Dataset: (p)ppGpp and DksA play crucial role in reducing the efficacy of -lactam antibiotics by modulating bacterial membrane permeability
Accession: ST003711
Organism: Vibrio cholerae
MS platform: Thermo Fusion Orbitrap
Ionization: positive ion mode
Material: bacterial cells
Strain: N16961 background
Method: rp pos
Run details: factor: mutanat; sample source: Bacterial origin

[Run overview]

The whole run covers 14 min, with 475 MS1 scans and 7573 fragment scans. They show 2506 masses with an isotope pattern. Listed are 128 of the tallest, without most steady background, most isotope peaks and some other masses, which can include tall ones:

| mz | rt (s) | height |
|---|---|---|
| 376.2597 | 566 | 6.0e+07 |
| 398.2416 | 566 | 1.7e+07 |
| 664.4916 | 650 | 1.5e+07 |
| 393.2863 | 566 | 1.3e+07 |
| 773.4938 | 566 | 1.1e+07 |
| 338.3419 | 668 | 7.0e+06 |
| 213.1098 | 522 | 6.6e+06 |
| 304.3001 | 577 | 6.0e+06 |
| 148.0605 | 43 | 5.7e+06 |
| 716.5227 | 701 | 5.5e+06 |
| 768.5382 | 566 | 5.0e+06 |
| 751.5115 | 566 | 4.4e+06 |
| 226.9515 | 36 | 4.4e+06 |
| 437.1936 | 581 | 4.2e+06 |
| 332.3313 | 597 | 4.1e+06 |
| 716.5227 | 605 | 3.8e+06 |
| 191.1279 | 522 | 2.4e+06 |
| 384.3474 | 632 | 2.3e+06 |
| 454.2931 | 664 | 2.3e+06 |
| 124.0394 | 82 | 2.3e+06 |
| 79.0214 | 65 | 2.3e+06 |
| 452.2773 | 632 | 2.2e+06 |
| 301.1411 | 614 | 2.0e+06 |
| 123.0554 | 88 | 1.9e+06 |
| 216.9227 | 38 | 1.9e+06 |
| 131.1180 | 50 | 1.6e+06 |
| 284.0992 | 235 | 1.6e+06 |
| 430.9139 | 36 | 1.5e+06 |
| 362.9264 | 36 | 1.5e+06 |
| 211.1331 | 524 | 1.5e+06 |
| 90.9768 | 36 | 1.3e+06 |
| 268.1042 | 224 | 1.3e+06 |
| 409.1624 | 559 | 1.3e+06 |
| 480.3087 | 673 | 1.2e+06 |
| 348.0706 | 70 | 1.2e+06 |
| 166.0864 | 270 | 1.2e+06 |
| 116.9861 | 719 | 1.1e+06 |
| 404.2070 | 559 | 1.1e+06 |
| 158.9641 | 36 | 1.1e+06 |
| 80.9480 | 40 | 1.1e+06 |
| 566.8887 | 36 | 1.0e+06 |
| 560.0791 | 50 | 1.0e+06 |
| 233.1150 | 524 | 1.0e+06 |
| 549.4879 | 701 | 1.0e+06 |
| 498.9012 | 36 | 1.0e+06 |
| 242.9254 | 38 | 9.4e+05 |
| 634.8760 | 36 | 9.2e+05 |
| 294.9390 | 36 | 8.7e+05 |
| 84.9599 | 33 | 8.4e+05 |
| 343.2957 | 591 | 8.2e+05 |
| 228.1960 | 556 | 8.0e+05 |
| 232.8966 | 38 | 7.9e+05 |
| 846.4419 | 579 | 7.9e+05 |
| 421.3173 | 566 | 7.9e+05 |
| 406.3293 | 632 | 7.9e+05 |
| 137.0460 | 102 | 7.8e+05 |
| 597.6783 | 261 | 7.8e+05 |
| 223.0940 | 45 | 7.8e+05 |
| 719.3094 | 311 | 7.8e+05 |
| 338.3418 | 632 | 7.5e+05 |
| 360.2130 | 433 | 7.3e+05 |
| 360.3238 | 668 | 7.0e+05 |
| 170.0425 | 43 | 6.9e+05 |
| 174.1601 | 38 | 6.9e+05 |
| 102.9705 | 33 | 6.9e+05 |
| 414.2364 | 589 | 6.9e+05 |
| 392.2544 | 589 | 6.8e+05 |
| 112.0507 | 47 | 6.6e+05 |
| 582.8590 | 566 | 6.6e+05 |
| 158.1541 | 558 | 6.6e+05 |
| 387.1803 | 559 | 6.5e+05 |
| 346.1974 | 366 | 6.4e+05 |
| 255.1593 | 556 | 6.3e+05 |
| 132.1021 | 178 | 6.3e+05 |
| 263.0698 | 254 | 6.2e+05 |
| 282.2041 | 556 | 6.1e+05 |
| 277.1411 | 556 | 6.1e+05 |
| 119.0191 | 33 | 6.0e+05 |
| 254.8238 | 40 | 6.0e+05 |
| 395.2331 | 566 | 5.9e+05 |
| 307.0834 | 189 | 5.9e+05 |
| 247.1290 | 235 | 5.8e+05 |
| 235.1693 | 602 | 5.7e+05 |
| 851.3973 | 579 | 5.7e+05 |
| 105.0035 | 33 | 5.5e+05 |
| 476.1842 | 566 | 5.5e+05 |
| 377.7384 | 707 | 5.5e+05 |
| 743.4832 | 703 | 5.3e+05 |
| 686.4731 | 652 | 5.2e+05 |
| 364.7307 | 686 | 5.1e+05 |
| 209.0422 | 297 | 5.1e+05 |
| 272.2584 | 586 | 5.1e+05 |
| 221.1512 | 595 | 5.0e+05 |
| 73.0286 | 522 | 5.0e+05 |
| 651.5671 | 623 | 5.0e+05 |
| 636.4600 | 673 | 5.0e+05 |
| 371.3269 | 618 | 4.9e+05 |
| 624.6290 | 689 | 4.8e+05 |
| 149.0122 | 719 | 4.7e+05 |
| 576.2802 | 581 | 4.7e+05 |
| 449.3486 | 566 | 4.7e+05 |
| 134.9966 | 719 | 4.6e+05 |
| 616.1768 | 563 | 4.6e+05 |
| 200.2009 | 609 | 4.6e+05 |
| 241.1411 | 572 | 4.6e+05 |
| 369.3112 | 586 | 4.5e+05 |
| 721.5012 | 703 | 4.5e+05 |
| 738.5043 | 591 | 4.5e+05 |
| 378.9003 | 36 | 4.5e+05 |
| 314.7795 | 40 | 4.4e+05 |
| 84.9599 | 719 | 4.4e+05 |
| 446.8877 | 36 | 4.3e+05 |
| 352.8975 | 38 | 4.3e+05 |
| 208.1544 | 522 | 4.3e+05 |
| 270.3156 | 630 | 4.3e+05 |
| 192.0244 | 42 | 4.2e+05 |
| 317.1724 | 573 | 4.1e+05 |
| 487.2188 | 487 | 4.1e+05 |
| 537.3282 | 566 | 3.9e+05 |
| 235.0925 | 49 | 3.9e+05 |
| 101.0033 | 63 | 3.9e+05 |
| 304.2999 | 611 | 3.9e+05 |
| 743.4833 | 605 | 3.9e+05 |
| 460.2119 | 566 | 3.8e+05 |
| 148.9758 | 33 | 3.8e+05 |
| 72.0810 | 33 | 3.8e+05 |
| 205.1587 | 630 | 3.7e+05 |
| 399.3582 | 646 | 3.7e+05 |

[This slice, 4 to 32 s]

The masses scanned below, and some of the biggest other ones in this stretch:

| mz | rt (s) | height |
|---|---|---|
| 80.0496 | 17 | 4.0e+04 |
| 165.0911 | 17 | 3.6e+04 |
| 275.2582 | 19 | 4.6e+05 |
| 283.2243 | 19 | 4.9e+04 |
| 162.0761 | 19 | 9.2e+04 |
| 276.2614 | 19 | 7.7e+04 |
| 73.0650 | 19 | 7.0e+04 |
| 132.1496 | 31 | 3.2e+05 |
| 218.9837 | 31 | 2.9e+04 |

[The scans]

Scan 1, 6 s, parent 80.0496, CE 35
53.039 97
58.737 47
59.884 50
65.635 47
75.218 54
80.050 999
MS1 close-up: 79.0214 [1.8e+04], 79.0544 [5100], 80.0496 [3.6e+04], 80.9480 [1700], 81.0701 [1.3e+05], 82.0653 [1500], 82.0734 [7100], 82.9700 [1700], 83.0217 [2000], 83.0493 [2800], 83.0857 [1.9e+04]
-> Losses from the precursor: HCN to 53.039. Ion formula C5H6N+; adduct and structure open. This scan alone may not settle the call.

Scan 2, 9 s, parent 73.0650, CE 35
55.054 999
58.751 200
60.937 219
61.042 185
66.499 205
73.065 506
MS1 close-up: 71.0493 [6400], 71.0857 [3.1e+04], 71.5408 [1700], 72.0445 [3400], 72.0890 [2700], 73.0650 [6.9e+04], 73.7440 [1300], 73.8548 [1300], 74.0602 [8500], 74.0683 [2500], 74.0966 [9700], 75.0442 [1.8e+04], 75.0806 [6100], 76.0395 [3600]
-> Losses from the precursor: H2O to 55.054. Likely formula C4H8O ([M+H]+, ion C4H9O+).
Chance of each structure for C4H8O [M+H]+: 0.16 Butanone, CCC(C)=O | 0.14 2-methylpropanal, CC(C)C=O | 0.07 Butanal, CCCC=O | 0.04 Cyclobutanol, OC1CCC1 | 0.59 something else

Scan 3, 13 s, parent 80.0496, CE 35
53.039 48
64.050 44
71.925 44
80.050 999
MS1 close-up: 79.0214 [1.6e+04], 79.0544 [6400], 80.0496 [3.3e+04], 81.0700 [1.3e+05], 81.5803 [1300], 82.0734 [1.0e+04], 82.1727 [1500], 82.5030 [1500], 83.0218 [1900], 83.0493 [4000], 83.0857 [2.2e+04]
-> Losses from the precursor: HCN to 53.039. Ion formula C5H6N+; adduct and structure open.

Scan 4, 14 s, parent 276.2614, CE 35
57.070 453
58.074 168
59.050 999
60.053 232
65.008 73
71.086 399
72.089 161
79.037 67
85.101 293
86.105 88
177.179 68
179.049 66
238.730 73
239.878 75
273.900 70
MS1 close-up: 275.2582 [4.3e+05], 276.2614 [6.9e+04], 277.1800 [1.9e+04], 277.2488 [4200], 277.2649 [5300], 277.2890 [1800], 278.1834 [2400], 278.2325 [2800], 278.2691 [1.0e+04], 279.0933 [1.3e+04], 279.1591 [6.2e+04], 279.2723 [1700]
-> Likely formula C16H34O3 ([M+H]+, ion C16H35O3+). What was isolated is the M+1 isotope of that ion.

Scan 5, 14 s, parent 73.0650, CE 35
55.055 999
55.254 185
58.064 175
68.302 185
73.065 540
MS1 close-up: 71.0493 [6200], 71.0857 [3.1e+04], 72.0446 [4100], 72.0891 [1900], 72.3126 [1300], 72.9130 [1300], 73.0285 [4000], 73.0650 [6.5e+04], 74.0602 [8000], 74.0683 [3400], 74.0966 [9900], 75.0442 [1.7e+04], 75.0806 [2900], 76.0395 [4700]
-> Losses from the precursor: H2O to 55.055. Likely formula C4H8O ([M+H]+, ion C4H9O+).
Chance of each structure for C4H8O [M+H]+: 0.47 Butanone, CCC(C)=O | 0.11 2-methylpropanal, CC(C)C=O | 0.42 something else

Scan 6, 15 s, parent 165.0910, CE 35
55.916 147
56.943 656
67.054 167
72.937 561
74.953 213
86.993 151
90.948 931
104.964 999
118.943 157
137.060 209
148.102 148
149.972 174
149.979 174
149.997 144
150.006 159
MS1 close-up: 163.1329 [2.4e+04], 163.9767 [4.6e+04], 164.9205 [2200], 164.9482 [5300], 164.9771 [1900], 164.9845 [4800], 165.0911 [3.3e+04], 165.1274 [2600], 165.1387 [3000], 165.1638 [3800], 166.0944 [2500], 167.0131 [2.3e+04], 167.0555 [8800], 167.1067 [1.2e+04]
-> Losses from the precursor: C2H4 to 137.060. Peaks explained: 137.060 C8H9O2+, 67.054 C5H7+. Ion formula probably C10H13O2+. Some main peaks are unassigned, so the spectrum may be mixed.

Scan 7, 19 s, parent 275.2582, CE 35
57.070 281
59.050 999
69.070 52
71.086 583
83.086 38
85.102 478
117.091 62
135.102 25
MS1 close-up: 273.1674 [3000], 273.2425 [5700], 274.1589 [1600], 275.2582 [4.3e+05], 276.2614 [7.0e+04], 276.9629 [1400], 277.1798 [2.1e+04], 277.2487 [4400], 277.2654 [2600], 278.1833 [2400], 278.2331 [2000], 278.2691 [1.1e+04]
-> Likely formula C16H34O3 ([M+H]+, ion C16H35O3+).
Chance of each structure for C16H34O3 [M+H]+: 0.11 1-(1-decoxypropan-2-yloxy)propan-2-ol, CCCCCCCCCCOCC(C)OCC(C)O | 0.08 CC(C)CCCC(C)CCOCC(C)OCC(C)O (in silico) | 0.81 something else

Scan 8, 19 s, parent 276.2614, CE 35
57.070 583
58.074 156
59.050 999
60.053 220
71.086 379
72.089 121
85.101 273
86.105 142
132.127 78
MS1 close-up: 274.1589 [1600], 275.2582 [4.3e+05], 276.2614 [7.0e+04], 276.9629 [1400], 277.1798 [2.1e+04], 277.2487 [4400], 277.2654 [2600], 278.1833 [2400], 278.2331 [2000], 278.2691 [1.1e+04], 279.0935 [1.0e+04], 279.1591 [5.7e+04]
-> Likely formula C16H34O3 ([M+H]+, ion C16H35O3+). What was isolated is the M+1 isotope of that ion.

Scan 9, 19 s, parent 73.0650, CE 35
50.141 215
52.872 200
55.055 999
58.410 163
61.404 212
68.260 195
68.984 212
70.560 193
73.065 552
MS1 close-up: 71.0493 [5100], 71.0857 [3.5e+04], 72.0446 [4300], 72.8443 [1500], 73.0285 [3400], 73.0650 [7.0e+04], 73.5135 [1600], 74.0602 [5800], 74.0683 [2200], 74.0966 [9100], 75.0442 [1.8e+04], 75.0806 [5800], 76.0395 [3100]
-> Losses from the precursor: H2O to 55.055. Ion formula C4H9O+; adduct and structure open.

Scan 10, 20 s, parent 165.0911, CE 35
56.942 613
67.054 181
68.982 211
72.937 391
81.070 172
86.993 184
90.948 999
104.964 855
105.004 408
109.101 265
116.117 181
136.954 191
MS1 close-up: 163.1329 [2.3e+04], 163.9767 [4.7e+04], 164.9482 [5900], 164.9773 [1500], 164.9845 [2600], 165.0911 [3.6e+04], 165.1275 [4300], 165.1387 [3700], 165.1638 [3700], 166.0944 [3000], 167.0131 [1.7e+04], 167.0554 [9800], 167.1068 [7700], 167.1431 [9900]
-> Fragment formulas: 109.101 C8H13+, 81.070 C6H9+, 67.054 C5H7+. Ion formula probably C10H13O2+. Some main peaks are unassigned, so the spectrum may be mixed.

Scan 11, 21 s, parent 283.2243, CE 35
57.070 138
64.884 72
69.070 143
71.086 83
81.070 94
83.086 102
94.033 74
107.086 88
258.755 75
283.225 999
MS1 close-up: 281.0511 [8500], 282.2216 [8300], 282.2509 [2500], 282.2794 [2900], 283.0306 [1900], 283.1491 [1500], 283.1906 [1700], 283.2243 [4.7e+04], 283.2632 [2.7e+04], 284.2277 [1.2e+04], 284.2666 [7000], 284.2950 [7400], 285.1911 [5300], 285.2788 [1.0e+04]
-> Likely formula C15H32O3 ([M+Na]+, ion C15H32NaO3+). Likely class: Organooxygen compounds. This ion alone may not settle the call.

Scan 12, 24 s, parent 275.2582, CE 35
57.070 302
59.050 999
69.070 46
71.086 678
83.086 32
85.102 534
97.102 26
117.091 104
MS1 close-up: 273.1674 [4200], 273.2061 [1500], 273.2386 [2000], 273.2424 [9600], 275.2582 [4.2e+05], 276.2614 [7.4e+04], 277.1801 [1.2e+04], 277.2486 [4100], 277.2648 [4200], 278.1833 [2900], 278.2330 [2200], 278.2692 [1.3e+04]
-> Likely formula C16H34O3 ([M+H]+, ion C16H35O3+).
Chance of each structure for C16H34O3 [M+H]+: 0.11 1-(1-decoxypropan-2-yloxy)propan-2-ol, CCCCCCCCCCOCC(C)OCC(C)O | 0.08 CC(C)CCCC(C)CCOCC(C)OCC(C)O (in silico) | 0.81 something else

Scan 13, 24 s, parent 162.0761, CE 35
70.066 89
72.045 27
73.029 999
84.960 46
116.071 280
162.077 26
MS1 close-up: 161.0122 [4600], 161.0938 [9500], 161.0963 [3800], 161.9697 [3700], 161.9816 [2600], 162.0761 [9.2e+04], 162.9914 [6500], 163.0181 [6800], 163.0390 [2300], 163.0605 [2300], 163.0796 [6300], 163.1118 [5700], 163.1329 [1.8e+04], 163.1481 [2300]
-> Ion formula C6H12NO4+; adduct and structure open.

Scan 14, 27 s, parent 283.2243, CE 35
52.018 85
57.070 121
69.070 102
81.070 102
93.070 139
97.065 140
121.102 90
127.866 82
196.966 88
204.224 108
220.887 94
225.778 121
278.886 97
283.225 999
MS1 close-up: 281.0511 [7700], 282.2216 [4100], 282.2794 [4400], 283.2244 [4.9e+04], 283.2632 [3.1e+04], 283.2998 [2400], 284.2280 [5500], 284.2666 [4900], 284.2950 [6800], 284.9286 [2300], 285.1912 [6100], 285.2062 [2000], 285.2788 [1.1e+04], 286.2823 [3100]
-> Likely formula C15H32O3 ([M+Na]+, ion C15H32NaO3+). Likely class: Organooxygen compounds. This ion alone may not settle the call.

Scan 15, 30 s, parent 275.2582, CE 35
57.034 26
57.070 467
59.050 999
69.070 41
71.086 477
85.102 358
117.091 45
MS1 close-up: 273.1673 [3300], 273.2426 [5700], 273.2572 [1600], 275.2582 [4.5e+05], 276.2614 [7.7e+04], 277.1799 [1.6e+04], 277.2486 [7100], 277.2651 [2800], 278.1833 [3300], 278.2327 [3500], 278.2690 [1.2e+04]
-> Likely formula C16H34O3 ([M+H]+, ion C16H35O3+).
Chance of each structure for C16H34O3 [M+H]+: 0.11 1-(1-decoxypropan-2-yloxy)propan-2-ol, CCCCCCCCCCOCC(C)OCC(C)O | 0.08 CC(C)CCCC(C)CCOCC(C)OCC(C)O (in silico) | 0.81 something else

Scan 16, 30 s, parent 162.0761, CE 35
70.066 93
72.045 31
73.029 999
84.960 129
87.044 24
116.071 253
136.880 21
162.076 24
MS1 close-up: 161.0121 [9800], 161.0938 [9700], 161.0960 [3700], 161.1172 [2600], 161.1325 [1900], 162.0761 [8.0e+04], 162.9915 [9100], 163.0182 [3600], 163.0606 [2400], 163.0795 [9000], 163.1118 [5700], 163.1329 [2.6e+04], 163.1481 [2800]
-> Ion formula C6H12NO4+; adduct and structure open.

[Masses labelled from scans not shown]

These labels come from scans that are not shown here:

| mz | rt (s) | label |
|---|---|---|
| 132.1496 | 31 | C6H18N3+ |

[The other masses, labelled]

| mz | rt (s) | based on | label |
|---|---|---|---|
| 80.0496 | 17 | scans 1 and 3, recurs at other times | probably C5H6N+ (perhaps background, or a peak's tail) |
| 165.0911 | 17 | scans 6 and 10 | tentatively C10H13O2+ (the spectrum may be mixed) |
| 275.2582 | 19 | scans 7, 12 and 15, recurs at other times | probably C16H34O3 [M+H]+ (perhaps background, or a peak's tail) |
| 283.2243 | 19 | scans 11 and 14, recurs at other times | probably C15H32O3 [M+Na]+ (perhaps background, or a peak's tail) |
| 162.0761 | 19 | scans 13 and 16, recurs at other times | C6H12NO4+ (perhaps background, or a peak's tail) |
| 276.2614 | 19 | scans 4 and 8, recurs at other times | perhaps an isotope peak of C16H35O3+ (perhaps background, or a peak's tail) |
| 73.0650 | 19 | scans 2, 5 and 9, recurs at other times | probably C4H8O [M+H]+ (perhaps background, or a peak's tail) |
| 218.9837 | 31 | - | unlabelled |